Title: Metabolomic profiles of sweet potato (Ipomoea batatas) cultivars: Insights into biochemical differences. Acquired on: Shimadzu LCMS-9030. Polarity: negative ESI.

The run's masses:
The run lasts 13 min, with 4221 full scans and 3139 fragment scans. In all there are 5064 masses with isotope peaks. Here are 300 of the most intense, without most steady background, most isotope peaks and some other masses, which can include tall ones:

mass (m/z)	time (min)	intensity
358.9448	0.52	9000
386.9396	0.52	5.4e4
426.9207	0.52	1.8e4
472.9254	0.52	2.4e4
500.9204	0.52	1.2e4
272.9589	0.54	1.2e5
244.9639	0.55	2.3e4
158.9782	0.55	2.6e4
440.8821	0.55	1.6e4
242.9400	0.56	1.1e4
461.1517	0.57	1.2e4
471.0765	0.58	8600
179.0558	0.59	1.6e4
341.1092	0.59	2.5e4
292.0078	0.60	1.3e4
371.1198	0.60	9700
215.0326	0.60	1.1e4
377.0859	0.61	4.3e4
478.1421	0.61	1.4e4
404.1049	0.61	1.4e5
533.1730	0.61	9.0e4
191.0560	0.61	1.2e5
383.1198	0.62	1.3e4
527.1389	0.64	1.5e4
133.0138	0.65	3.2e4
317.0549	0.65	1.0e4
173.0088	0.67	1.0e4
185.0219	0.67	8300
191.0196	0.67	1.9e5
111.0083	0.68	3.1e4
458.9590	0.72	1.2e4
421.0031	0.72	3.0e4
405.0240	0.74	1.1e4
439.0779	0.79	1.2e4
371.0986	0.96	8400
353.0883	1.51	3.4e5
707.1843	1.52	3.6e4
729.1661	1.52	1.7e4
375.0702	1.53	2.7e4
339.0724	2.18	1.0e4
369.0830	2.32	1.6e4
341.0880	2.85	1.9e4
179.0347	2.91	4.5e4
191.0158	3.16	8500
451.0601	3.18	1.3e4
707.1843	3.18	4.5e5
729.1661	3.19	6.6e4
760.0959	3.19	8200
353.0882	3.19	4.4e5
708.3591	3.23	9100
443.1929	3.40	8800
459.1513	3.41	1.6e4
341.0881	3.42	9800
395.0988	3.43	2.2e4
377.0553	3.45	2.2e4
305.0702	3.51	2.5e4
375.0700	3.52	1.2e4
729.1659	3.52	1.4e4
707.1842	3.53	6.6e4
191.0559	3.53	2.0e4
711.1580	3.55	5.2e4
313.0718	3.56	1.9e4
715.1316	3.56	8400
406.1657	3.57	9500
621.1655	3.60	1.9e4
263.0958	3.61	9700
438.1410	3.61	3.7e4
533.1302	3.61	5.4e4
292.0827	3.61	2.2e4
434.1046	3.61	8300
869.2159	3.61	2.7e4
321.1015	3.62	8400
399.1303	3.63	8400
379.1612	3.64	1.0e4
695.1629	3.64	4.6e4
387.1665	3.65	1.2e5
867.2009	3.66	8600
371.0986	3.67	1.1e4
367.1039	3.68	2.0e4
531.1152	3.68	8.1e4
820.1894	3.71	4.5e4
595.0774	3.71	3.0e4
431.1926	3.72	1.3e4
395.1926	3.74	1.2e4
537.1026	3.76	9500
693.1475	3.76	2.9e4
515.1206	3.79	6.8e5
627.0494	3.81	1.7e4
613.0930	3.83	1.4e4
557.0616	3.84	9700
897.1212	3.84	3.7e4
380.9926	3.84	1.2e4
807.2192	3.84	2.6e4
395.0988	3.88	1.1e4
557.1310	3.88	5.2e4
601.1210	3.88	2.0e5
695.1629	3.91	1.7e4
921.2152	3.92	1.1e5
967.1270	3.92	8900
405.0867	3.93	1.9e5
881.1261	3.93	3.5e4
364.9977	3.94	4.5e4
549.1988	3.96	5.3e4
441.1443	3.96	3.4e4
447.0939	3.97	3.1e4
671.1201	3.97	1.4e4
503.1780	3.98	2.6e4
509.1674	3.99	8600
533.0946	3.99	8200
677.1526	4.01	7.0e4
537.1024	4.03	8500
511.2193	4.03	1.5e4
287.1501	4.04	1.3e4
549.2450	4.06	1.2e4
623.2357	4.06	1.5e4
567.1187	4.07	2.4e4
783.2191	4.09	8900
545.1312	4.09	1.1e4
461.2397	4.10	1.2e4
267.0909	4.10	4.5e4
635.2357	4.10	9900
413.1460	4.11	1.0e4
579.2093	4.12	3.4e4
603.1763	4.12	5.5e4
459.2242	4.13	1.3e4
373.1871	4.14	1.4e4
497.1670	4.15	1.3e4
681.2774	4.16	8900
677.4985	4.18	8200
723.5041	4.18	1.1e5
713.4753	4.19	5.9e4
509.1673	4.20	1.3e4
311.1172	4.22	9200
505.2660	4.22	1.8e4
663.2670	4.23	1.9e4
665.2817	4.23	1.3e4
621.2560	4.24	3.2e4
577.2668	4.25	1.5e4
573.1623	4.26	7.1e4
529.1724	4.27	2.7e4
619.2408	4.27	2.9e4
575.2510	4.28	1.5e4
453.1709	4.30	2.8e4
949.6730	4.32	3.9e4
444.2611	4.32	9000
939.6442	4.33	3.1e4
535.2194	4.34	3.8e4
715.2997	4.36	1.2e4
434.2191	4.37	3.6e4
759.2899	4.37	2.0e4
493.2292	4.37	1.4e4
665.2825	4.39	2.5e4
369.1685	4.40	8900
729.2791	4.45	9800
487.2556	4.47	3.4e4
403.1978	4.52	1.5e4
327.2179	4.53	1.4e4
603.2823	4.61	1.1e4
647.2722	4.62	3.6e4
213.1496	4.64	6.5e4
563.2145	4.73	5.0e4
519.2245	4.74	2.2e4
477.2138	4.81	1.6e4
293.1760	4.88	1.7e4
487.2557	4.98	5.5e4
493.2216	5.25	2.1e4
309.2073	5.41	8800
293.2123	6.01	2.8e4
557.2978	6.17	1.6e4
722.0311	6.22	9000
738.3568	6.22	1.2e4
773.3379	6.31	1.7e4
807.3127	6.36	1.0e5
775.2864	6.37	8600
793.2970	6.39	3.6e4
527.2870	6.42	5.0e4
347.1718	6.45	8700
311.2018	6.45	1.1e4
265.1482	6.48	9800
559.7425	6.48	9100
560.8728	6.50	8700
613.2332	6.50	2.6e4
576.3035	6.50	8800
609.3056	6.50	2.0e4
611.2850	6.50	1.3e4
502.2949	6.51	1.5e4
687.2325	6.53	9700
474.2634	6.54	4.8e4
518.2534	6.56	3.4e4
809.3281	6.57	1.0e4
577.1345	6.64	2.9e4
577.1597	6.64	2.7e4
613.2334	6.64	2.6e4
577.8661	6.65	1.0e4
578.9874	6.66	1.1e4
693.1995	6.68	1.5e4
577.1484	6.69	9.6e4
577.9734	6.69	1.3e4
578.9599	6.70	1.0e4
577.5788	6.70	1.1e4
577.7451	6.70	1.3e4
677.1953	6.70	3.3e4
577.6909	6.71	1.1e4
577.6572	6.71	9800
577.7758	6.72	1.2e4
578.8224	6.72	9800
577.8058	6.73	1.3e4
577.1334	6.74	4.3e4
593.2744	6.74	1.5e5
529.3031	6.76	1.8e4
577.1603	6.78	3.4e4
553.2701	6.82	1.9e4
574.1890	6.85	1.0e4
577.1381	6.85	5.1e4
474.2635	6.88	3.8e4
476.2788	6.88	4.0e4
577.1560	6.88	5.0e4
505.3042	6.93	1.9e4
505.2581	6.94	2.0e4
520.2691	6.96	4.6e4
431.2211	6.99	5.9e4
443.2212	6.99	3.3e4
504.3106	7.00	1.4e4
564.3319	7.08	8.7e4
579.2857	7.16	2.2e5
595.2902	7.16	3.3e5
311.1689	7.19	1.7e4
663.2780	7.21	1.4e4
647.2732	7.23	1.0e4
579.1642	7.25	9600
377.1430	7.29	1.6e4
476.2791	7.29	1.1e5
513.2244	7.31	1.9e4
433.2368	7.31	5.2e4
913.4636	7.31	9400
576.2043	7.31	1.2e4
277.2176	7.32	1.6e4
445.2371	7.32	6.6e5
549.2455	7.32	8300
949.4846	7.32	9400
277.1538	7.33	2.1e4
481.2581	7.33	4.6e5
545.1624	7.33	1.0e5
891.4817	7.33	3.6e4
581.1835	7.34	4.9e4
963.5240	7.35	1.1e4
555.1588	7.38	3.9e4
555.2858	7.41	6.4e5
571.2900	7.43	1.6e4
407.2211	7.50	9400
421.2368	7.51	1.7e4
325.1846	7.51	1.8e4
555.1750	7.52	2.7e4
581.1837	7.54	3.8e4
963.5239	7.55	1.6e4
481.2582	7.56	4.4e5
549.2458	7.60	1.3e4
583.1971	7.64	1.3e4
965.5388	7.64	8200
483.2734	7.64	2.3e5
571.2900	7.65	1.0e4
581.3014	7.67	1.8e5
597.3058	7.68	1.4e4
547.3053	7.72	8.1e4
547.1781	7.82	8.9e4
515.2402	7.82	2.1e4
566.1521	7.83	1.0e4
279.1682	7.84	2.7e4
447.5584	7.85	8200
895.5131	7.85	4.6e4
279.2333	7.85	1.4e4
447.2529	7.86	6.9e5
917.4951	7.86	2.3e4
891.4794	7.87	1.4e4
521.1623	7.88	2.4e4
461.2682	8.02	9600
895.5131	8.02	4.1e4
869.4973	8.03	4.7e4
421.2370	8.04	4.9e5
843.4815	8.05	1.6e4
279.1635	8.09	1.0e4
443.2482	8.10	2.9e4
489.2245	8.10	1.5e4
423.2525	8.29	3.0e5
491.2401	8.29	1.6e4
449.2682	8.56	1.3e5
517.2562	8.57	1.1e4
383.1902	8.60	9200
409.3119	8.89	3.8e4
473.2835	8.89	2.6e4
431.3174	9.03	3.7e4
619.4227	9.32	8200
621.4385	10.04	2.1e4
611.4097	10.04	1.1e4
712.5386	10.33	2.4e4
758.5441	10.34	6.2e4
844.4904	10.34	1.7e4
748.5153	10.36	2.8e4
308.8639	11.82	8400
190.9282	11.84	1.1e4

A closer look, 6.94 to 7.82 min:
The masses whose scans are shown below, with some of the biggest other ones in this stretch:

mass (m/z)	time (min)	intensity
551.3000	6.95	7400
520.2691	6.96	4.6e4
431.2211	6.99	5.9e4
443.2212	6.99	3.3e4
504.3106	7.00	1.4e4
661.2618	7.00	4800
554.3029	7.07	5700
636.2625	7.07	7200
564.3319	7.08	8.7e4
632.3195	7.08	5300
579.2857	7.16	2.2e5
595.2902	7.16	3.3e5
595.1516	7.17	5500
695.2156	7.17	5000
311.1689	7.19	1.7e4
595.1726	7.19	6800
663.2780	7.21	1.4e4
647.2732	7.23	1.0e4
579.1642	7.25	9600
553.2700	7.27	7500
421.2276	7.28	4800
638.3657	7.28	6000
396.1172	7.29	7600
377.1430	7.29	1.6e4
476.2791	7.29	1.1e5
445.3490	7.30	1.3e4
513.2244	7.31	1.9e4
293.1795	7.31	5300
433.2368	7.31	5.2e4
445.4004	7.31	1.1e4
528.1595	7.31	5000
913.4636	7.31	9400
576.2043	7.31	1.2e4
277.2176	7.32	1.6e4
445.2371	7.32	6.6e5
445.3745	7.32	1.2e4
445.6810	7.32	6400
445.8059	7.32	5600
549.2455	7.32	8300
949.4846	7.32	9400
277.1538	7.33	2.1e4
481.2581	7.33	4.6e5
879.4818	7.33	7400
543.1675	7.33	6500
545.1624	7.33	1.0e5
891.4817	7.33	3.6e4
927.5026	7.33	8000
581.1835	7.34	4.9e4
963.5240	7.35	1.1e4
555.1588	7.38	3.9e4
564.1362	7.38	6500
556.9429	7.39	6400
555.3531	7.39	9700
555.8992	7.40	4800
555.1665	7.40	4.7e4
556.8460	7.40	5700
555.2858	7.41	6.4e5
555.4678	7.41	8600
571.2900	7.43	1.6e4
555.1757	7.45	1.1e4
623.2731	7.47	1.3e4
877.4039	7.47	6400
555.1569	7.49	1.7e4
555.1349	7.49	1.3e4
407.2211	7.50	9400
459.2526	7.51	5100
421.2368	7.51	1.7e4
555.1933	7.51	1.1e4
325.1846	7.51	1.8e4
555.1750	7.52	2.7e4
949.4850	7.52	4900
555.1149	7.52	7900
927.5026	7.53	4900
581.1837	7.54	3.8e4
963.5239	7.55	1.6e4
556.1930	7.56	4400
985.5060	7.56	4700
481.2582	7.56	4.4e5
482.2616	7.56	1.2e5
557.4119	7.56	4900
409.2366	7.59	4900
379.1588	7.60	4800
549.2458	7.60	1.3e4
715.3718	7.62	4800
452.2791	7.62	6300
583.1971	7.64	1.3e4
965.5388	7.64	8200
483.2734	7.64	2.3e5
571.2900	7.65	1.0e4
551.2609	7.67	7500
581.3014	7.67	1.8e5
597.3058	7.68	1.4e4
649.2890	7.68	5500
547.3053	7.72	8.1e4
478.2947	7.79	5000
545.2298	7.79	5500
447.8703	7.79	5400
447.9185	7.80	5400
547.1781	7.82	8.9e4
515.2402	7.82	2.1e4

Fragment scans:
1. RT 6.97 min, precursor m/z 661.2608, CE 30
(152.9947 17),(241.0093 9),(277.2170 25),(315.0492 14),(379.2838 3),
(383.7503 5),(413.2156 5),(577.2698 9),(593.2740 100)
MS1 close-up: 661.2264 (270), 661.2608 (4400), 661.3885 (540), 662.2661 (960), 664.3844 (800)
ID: Ion formula C28H47NaO14P-; adduct and structure open. Confidence 0.97. Class: Glycerophospholipids. Another ion of the same compound would help confirm this.
Peak formulas, by exact mass: m/z 241.0093 C4H11NaO8P-; m/z 277.2170 C18H29O2-; m/z 593.2740 C27H46O12P- loss of CHNaO2

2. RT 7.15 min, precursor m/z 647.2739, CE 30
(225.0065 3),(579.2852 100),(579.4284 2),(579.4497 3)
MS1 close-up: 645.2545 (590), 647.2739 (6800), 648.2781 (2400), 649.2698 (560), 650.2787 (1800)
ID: A weak lead: SQMG 18:2, C27H48O11S, [M-H+HCOONa]-. Another ion of the same compound would help confirm this. Confidence 0.68.
Peak formulas, by exact mass: m/z 579.2852 C27H47O11S- loss of CHNaO2

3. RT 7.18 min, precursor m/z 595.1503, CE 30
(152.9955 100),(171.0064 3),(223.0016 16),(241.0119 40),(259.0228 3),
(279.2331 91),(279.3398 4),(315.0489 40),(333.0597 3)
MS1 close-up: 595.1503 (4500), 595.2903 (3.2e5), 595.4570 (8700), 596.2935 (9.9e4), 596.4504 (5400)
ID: Candidate ion formulas, none certain: C27H33O11P2- 0.23. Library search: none. The spectrum may be mixed.

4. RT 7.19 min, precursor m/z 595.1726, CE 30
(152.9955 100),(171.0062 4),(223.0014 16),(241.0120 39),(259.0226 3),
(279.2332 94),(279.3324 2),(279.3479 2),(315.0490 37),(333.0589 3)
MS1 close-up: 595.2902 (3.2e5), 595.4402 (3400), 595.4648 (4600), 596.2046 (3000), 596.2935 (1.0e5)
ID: Candidate ion formulas, none certain: C24H37O13P2- 0.49. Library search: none. The spectrum may be mixed.

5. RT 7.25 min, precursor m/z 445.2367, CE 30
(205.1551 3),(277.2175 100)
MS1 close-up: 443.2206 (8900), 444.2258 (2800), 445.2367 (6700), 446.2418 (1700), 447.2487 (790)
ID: Ion formula C22H38O7P-; adduct and structure open. Another ion of the same compound would help confirm this. Confidence 0.92.
Peak formulas, by exact mass: m/z 277.2175 C18H29O2-

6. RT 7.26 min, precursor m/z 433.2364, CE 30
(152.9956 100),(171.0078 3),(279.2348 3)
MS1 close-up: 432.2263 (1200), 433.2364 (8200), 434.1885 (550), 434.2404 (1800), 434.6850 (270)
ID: Likely the lipid LPA 18:2 (C21H39O7P, [M-H]-). Confidence 0.81.
Peak formulas, by exact mass: m/z 152.9956 C3H6O5P-

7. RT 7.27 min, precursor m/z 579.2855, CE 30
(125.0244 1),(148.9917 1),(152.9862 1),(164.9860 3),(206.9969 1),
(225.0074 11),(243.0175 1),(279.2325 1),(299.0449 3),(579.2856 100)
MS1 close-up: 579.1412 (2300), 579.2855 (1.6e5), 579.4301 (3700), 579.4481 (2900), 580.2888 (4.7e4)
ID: Likely the lipid SQMG 18:2 (C27H48O11S, [M-H]-). Confidence 0.73.
Peak formulas, by exact mass: m/z 125.0244 C6H5O3-; m/z 148.9917 C4H5O4S-; m/z 152.9862 C3H5O5S-; m/z 164.9860 C4H5O5S-; m/z 206.9969 C6H7O6S-; m/z 225.0074 C6H9O7S-; m/z 243.0175 C6H11O8S-; m/z 279.2325 C18H31O2-; m/z 299.0449 C9H15O9S-; m/z 579.2856 C27H47O11S- (precursor)

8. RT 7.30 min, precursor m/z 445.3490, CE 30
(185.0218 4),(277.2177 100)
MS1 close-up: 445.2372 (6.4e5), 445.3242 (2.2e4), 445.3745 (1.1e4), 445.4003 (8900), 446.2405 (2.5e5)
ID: Likely multiply charged ion. Another ion of the same compound would help confirm this. Confidence 0.90. The spectrum may be mixed.

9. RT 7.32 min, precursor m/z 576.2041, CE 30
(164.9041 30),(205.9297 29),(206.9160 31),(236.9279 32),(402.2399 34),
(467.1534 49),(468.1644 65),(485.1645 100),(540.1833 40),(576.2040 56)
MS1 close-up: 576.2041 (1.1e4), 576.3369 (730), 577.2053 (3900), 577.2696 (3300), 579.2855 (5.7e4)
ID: Neutral losses: 2 H2O to 540.1833. Formula: undetermined. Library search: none.

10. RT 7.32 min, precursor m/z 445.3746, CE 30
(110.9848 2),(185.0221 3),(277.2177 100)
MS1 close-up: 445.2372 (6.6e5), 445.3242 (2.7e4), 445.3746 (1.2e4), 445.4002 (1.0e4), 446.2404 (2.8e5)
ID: Likely multiply charged ion. Another ion of the same compound would help confirm this. Confidence 0.90. The spectrum may be mixed.

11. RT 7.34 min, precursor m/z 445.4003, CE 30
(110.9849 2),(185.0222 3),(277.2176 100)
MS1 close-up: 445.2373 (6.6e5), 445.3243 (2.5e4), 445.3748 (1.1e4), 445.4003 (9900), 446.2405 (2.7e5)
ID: Likely multiply charged ion. Another ion of the same compound would help confirm this. Confidence 0.90. The spectrum may be mixed.

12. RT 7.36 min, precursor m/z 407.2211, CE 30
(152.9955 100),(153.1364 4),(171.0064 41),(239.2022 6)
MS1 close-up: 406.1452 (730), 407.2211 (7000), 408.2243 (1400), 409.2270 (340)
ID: Likely the lipid LPA 16:1 (C19H37O7P, [M-H]-). Confidence 0.83.
Peak formulas, by exact mass: m/z 152.9955 C3H6O5P-; m/z 171.0064 C3H8O6P-; m/z 239.2022 C15H27O2-

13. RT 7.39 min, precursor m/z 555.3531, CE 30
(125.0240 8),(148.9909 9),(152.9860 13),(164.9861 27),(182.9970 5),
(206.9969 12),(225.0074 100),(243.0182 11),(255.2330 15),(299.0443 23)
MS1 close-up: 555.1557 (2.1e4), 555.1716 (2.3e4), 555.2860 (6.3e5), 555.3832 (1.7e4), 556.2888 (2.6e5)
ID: Candidate ion formulas, none certain: C24H52N4O8P- 0.63. Assuming C24H52N4O8P-: peaks explained: 255.2330 C16H31O2-, 225.0074 C8H6N2O4P-, 182.9970 C6H4N2O3P-, 125.0240 C6H5O3-. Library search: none. The spectrum may be mixed.

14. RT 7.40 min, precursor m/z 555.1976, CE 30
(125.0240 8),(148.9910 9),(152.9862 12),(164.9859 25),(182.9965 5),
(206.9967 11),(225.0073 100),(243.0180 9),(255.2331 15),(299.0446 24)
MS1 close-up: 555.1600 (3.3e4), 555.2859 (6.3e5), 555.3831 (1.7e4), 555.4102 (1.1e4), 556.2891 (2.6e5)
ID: Candidate ion formulas, none certain: C21H36N2O13P- 0.11. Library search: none. The spectrum may be mixed.

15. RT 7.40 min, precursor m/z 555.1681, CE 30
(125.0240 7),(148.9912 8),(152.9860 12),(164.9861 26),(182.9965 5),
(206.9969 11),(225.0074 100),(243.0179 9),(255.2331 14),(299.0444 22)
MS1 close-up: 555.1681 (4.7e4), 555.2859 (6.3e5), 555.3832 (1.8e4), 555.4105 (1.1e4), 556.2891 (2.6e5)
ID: Candidate ion formulas, none certain: C24H31N2O11S- 0.12. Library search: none. The spectrum may be mixed.

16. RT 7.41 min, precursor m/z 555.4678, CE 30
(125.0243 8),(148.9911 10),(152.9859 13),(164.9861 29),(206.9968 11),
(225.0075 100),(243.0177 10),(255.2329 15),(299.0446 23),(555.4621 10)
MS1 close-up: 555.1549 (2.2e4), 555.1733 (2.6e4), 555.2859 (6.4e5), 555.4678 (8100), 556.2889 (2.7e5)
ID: Likely multiply charged ion. Another ion of the same compound would help confirm this. Confidence 0.90. The spectrum may be mixed.

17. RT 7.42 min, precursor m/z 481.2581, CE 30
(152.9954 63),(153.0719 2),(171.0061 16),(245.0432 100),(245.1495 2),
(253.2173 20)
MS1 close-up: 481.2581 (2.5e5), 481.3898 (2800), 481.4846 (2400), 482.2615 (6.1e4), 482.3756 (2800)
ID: lysophosphatidylglycerol; LPG 16:1; C22H43O9P; [M-H]-.
Peak formulas, by exact mass: m/z 152.9954 C3H6O5P-; m/z 171.0061 C3H8O6P-; m/z 245.0432 C6H14O8P-; m/z 253.2173 C16H29O2-

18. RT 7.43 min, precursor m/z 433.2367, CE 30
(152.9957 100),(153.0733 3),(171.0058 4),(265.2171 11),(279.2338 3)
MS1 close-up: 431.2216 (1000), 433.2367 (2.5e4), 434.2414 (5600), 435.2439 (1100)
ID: Likely the lipid LPA 18:2 (C21H39O7P, [M-H]-). Confidence 0.83.
Peak formulas, by exact mass: m/z 152.9957 C3H6O5P-; m/z 265.2171 C17H29O2-

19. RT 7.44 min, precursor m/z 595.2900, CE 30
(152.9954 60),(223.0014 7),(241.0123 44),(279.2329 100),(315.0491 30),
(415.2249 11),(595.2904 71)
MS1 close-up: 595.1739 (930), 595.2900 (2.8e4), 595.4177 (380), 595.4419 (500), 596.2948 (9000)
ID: Level 3: LPI 18:2 | C27H49O12P | [M-H]-.
Peak formulas, by exact mass: m/z 152.9954 C3H6O5P-; m/z 223.0014 C6H8O7P-; m/z 241.0123 C6H10O8P-; m/z 279.2329 C18H31O2-; m/z 415.2249 C21H36O6P-; m/z 595.2904 C27H48O12P- (precursor)

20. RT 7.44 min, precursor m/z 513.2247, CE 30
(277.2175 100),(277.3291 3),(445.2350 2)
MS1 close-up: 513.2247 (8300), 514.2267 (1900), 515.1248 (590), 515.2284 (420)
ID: Comes out with scan 5, and together they fit one molecule, C22H39O7P, as [M-H]- there and [M-H+HCOONa]- here. The ion is then C23H39NaO9P-.
Peak formulas, by exact mass: m/z 277.2175 C18H29O2-

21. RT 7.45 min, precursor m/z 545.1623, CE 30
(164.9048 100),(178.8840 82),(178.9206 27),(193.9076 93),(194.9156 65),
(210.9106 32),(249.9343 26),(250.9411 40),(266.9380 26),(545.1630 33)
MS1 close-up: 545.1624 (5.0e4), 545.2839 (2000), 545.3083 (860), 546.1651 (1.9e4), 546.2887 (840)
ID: Formula: undetermined. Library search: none.

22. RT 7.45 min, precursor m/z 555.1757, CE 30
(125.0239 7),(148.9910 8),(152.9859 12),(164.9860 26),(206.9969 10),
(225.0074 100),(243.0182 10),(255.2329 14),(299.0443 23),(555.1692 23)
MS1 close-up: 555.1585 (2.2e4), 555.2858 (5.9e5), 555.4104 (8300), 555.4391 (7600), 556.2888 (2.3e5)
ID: Candidate ion formulas, none certain: C22H35O14S- 0.08. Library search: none. The spectrum may be mixed.

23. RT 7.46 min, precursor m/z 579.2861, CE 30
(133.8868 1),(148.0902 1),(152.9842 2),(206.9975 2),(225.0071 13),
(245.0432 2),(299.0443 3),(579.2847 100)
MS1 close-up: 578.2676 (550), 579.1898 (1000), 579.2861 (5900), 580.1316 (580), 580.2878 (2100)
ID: Ion formula C27H47O11S-; adduct and structure open. Confidence 0.98. Class: Glycerolipids.
Peak formulas, by exact mass: m/z 206.9975 C6H7O6S-; m/z 225.0071 C6H9O7S-; m/z 245.0432 C17H9S-; m/z 299.0443 C9H15O9S-; m/z 579.2847 C27H47O11S- (precursor)

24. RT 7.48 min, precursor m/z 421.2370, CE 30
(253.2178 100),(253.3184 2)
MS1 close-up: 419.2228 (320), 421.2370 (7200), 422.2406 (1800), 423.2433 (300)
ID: C20H38O7P-; most likely C20H39O7P as [M-H]-. No structure assigned. A better scan would help confirm this. Confidence 0.90.
Chance of each structure for C20H39O7P [M-H]-: CCCCCCC=CCCCCCCCC(=O)OCC(O)COP(=O)(O)OC (in silico): 16%; CCCCCCC=CCCCCCCCC(=O)OC(CO)COP(=O)(O)OC (in silico): 3%; other: 81%
Peak formulas, by exact mass: m/z 253.2178 C16H29O2-

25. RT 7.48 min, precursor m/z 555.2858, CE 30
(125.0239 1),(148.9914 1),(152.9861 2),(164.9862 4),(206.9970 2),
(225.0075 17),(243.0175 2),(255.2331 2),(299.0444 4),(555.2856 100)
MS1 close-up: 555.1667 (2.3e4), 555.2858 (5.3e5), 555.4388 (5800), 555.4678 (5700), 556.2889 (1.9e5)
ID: C25H47O11S-; most likely C25H48O11S as [M-H]-. No structure assigned. Confidence 0.99. Class: Glycerolipids.
Peak formulas, by exact mass: m/z 125.0239 C6H5O3-; m/z 148.9914 C4H5O4S-; m/z 152.9861 C3H5O5S-; m/z 164.9862 C4H5O5S-; m/z 206.9970 C6H7O6S-; m/z 225.0075 C6H9O7S-; m/z 243.0175 C6H11O8S-; m/z 255.2331 C16H31O2-; m/z 299.0444 C9H15O9S-; m/z 555.2856 C25H47O11S- (precursor)

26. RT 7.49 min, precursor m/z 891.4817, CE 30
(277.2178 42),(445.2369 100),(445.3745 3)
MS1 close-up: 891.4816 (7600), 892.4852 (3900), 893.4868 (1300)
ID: This mass peaks at the same time as that of scan 5, and together they fit one molecule, C22H39O7P, as [M-H]- there and [2M-H]- here. That would make the ion C44H77O14P2-.
Peak formulas, by exact mass: m/z 277.2178 C18H29O2-

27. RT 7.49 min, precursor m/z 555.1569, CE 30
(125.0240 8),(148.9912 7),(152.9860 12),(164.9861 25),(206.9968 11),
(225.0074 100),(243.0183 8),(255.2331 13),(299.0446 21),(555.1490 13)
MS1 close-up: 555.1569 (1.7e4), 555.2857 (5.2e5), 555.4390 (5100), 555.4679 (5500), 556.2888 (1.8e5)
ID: Candidate ion formulas, none certain: C22H35O12S2- 0.33. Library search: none. The spectrum may be mixed.

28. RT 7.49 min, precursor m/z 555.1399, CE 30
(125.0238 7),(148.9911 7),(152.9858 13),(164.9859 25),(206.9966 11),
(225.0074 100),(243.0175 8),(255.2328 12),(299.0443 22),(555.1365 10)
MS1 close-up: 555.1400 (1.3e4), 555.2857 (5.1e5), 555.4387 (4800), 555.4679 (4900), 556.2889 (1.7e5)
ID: Candidate ion formulas, none certain: C21H31O15S- 0.09. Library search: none. The spectrum may be mixed.

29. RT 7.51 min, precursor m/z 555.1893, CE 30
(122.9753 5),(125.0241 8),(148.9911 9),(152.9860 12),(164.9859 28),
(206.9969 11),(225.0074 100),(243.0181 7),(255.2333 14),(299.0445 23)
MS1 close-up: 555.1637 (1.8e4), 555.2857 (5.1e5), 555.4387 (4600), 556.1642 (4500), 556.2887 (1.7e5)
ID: Candidate ion formulas, none certain: C26H35O11S- 0.15. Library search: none. The spectrum may be mixed.

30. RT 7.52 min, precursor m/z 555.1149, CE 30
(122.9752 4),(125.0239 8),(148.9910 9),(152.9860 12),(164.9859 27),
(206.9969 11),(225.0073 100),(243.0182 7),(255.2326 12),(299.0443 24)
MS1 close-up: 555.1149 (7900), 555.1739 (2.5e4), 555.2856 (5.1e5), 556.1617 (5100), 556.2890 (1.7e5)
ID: Candidate ion formulas, none certain: C14H29N4O15P2- 0.12. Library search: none. The spectrum may be mixed.

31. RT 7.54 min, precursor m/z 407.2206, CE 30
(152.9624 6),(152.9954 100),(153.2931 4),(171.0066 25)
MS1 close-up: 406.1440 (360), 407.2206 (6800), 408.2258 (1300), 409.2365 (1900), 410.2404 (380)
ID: A weak lead: LPA 16:1, C19H37O7P, [M-H]-. Confidence 0.51.
Peak formulas, by exact mass: m/z 152.9954 C3H6O5P-; m/z 171.0066 C3H8O6P-

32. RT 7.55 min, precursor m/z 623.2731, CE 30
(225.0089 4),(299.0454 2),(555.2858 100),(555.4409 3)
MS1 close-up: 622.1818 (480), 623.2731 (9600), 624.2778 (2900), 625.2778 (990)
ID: Elutes with scan 25, and the two masses fit one molecule, C25H48O11S, as [M-H]- there and [M-H+HCOONa]- here. That would make the ion C26H48NaO13S-.
Peak formulas, by exact mass: m/z 555.2858 C25H47O11S- loss of CHNaO2

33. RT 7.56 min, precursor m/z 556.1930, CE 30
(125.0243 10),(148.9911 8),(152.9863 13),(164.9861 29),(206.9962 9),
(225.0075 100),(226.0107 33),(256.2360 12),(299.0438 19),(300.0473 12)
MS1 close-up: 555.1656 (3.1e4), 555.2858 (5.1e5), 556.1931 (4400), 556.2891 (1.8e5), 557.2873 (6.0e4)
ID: Likely multiply charged ion. Another ion of the same compound would help confirm this. Confidence 0.90. The spectrum may be mixed.

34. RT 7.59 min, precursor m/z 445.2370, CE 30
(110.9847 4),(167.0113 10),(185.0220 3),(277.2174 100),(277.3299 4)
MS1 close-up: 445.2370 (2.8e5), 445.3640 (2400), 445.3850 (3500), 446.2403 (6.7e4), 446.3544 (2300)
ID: Appears at about the same time as scan 20, and together they fit one molecule, C22H39O7P, as [M-H+HCOONa]- there and [M-H]- here. That would make the ion C22H38O7P-.
Chance of each structure for C22H39O7P [M-H]-: CCC=CCC=CCC=CCCCCCCCC(=O)OCC(O)COP(=O)(O)OC (in silico): 13%; CCC=CCC=CCC=CCCCCCCCC(=O)OC(CO)COP(=O)(O)OC (in silico): 4%; other: 83%
Peak formulas, by exact mass: m/z 167.0113 C4H8O5P-; m/z 277.2174 C18H29O2-

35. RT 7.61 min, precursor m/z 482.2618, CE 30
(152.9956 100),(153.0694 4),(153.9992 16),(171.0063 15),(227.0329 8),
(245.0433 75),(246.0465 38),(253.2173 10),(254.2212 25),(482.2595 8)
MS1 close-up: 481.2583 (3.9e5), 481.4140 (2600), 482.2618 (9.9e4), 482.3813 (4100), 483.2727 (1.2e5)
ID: Likely the lipid LPG 16:1 (C22H43O9P, [M-H]-). The selected precursor is its M+1 isotope peak. Confidence 0.84.

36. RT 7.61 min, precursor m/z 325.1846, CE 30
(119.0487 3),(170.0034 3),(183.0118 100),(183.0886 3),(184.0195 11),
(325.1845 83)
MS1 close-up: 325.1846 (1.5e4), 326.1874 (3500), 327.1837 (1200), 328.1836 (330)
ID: C18H29O3S-; most likely C18H30O3S as [M-H]-. No structure assigned. Confidence 0.99. Class: Benzene and substituted derivatives.
Chance of each structure for C18H30O3S [M-H]-: 4-dodecan-3-ylbenzenesulfonic acid, CCCCCCCCCC(CC)c1ccc(S(=O)(=O)O)cc1: 9%; 4-dodecan-6-ylbenzenesulfonic acid, CCCCCCC(CCCCC)c1ccc(S(=O)(=O)O)cc1: 9%; 4-dodecan-2-ylbenzenesulfonic acid, CCCCCCCCCCC(C)c1ccc(S(=O)(=O)O)cc1: 6%; Dodecylbenzenesulfonic acid, CCCCCCCCCCCCc1ccc(S(=O)(=O)O)cc1: 5%; other: 71%
Peak formulas, by exact mass: m/z 183.0118 C8H7O3S-; m/z 184.0195 C8H8O3S-•; m/z 325.1845 C18H29O3S- (precursor)

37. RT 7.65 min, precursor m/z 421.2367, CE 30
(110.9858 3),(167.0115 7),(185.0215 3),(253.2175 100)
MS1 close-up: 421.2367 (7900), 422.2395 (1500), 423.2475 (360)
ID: C20H38O7P-; most likely C20H39O7P as [M-H]-. No structure assigned. Confidence 0.96.
Chance of each structure for C20H39O7P [M-H]-: CCCCCCC=CCCCCCCCC(=O)OCC(O)COP(=O)(O)OC (in silico): 17%; CCCCCCC=CCCCCCCCC(=O)OC(CO)COP(=O)(O)OC (in silico): 4%; other: 79%
Peak formulas, by exact mass: m/z 167.0115 C4H8O5P-; m/z 253.2175 C16H29O2-

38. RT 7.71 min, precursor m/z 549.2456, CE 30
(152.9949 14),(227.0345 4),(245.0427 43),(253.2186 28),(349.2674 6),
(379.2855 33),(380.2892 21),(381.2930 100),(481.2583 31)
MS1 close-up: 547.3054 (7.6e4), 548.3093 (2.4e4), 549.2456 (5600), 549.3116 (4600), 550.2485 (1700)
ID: Best ion formula, uncertain: C23H41F3O9P-. Another ion of the same compound would help confirm this. The spectrum may be mixed.

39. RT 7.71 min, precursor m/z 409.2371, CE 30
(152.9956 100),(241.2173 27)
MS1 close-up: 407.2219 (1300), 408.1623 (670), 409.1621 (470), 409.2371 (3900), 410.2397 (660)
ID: A weak lead: LPA 16:0, C19H39O7P, [M-H]-. A better scan would help confirm this. Confidence 0.67.
Peak formulas, by exact mass: m/z 152.9956 C3H6O5P-; m/z 241.2173 C15H29O2-

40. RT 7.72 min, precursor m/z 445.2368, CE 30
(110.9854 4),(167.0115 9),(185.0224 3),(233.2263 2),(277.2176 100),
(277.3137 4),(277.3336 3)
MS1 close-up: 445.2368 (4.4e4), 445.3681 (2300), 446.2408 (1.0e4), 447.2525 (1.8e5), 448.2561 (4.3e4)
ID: This mass peaks at the same time as that of scan 20, and the two masses fit one molecule, C22H39O7P, as [M-H+HCOONa]- there and [M-H]- here. The ion is then C22H38O7P-.
Chance of each structure for C22H39O7P [M-H]-: CCC=CCC=CCC=CCCCCCCCC(=O)OCC(O)COP(=O)(O)OC (in silico): 13%; CCC=CCC=CCC=CCCCCCCCC(=O)OC(CO)COP(=O)(O)OC (in silico): 4%; other: 83%
Peak formulas, by exact mass: m/z 167.0115 C4H8O5P-; m/z 277.2176 C18H29O2-

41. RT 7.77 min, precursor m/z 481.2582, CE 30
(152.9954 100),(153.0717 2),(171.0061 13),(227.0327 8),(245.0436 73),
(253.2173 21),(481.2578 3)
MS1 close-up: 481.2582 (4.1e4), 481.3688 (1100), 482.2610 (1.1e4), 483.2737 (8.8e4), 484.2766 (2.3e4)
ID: LPG 16:1, C22H43O9P, [M-H]-; lysophosphatidylglycerol by its class-specific fragments.
Peak formulas, by exact mass: m/z 152.9954 C3H6O5P-; m/z 171.0061 C3H8O6P-; m/z 227.0327 C6H12O7P-; m/z 245.0436 C6H14O8P-; m/z 253.2173 C16H29O2-; m/z 481.2578 C22H42O9P- (precursor)

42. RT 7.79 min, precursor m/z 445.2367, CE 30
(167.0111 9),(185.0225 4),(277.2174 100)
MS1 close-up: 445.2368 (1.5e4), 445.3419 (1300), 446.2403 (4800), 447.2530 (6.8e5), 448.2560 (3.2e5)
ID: This mass peaks at the same time as that of scan 20, and the two masses fit one molecule, C22H39O7P, as [M-H+HCOONa]- there and [M-H]- here. The ion is then C22H38O7P-.
Chance of each structure for C22H39O7P [M-H]-: CCC=CCC=CCC=CCCCCCCCC(=O)OCC(O)COP(=O)(O)OC (in silico): 13%; CCC=CCC=CCC=CCCCCCCCC(=O)OC(CO)COP(=O)(O)OC (in silico): 4%; other: 83%
Peak formulas, by exact mass: m/z 167.0111 C4H8O5P-; m/z 185.0225 C4H10O6P-; m/z 277.2174 C18H29O2-

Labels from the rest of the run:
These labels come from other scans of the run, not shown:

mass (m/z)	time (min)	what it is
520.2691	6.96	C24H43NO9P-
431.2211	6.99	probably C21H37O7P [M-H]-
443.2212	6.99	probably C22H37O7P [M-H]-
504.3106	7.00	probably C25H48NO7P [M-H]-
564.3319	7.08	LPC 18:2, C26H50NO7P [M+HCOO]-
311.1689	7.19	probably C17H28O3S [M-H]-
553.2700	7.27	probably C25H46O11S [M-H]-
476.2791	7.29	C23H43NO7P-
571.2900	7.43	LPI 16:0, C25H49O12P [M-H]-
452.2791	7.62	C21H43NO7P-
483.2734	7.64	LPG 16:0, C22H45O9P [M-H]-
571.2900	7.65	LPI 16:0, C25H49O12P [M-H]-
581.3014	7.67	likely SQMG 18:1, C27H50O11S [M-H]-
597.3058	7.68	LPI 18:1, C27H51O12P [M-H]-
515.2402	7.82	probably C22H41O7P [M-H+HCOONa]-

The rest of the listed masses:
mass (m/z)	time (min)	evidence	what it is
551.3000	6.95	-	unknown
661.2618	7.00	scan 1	probably C28H47NaO14P-
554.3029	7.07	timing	probably [M+Cl]- of the molecule that gives 564.3319 (LPC 18:2)
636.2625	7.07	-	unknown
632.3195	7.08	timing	probably [M+HCOO+HCOONa]- of the molecule that gives 564.3319 (LPC 18:2)
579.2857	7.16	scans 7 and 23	likely SQMG 18:2, C27H48O11S [M-H]-
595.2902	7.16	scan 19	LPI 18:2, C27H49O12P [M-H]-
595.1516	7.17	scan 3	unknown
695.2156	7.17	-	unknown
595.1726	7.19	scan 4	unknown
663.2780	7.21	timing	probably [M-H+HCOONa]- of the molecule that gives 595.2902 (LPI 18:2)
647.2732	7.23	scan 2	tentatively SQMG 18:2, C27H48O11S [M-H+HCOONa]-
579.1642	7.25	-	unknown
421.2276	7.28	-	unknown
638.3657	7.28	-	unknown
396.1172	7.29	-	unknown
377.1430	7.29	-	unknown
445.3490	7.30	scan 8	probably a multiply charged ion
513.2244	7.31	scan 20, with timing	probably [M-H+HCOONa]- of the molecule that gives 445.2371 (C22H39O7P)
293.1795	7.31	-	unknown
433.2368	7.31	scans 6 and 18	likely LPA 18:2, C21H39O7P [M-H]-
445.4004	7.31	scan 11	probably a multiply charged ion
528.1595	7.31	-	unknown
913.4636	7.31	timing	probably [2M+Na-2H]- of the molecule that gives 445.2371 (C22H39O7P)
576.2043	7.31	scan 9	unknown
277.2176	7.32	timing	probably an in-source fragment of the molecule that gives 445.2371 (C22H39O7P)
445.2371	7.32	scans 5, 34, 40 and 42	probably C22H39O7P [M-H]-
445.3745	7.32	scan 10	probably a multiply charged ion
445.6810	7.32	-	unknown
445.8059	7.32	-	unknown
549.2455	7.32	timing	probably [M-H+HCOONa]- of the molecule that gives 481.2581 (LPG 16:1)
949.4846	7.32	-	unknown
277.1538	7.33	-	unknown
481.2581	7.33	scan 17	LPG 16:1, C22H43O9P [M-H]-
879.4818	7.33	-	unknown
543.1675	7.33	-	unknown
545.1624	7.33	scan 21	unknown
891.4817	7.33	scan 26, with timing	probably [2M-H]- of the molecule that gives 445.2371 (C22H39O7P)
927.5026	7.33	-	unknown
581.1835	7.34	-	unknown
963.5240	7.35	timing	probably [2M-H]- of the molecule that gives 481.2581 (LPG 16:1)
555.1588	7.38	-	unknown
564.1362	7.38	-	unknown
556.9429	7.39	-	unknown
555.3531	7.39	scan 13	unknown
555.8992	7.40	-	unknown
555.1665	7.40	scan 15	unknown
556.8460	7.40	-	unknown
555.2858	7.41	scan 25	probably C25H48O11S [M-H]-
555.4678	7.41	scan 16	probably a multiply charged ion
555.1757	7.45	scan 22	unknown
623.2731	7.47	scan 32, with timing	probably [M-H+HCOONa]- of the molecule that gives 555.2858 (C25H48O11S)
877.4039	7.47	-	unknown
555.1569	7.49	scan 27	unknown
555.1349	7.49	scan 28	unknown
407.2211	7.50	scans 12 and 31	likely LPA 16:1, C19H37O7P [M-H]-
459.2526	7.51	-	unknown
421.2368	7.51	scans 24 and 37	probably C20H39O7P [M-H]-
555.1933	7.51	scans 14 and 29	unknown
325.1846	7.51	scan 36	probably C18H30O3S [M-H]-
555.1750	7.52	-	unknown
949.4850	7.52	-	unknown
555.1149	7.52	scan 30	unknown
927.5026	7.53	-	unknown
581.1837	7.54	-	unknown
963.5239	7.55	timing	probably [2M-H]- of the molecule that gives 481.2582 (LPG 16:1)
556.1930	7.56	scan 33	probably a multiply charged ion
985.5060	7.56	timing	probably [2M+Na-2H]- of the molecule that gives 481.2582 (LPG 16:1)
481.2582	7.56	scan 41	LPG 16:1, C22H43O9P [M-H]-
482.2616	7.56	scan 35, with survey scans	probably an isotope peak of 481.2582
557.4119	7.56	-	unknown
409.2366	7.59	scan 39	tentatively LPA 16:0, C19H39O7P [M-H]-
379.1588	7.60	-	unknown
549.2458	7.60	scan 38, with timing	tentatively C23H41F3O9P- (the spectrum may be mixed), though it may just be [M-H+HCOONa]- of the molecule that gives 481.2582 (LPG 16:1)
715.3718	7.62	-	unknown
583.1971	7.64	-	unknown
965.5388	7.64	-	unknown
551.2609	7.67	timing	probably [M-H+HCOONa]- of the molecule that gives 483.2734 (LPG 16:0)
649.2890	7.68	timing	probably [M-H+HCOONa]- of the molecule that gives 581.3014 (likely SQMG 18:1)
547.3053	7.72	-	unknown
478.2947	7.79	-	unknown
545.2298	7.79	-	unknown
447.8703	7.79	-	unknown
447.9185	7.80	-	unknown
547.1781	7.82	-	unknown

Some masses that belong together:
- At 7.08 min, 3 masses probably come from one molecule, LPC 18:2 (C26H50NO7P): 564.3319 [M+HCOO]-, 554.3029 [M+Cl]- and 632.3195 [M+HCOO+HCOONa]-.
- At 7.16 min, 2 masses probably come from one molecule, LPI 18:2 (C27H49O12P): 595.2902 [M-H]- and 663.2780 [M-H+HCOONa]-.
- At 7.32 min, 5 masses probably come from one molecule, C22H39O7P: 445.2371 [M-H]-, 513.2244 [M-H+HCOONa]-, 891.4817 [2M-H]-, 913.4636 [2M+Na-2H]- and 277.2176 fragment.
- At 7.33 min, 3 masses probably come from one molecule, LPG 16:1 (C22H43O9P): 481.2581 [M-H]-, 549.2455 [M-H+HCOONa]- and 963.5240 [2M-H]-.
- At 7.41 min, 2 masses probably come from one molecule, C25H48O11S: 555.2858 [M-H]- and 623.2731 [M-H+HCOONa]-.
- At 7.56 min, 3 masses probably come from one molecule, LPG 16:1 (C22H43O9P): 481.2582 [M-H]-, 963.5239 [2M-H]- and 985.5060 [2M+Na-2H]-.
- At 7.64 min, 2 masses probably come from one molecule, LPG 16:0 (C22H45O9P): 483.2734 [M-H]- and 551.2609 [M-H+HCOONa]-.
- At 7.67 min, 2 masses probably come from one molecule, likely SQMG 18:1 (C27H50O11S): 581.3014 [M-H]- and 649.2890 [M-H+HCOONa]-.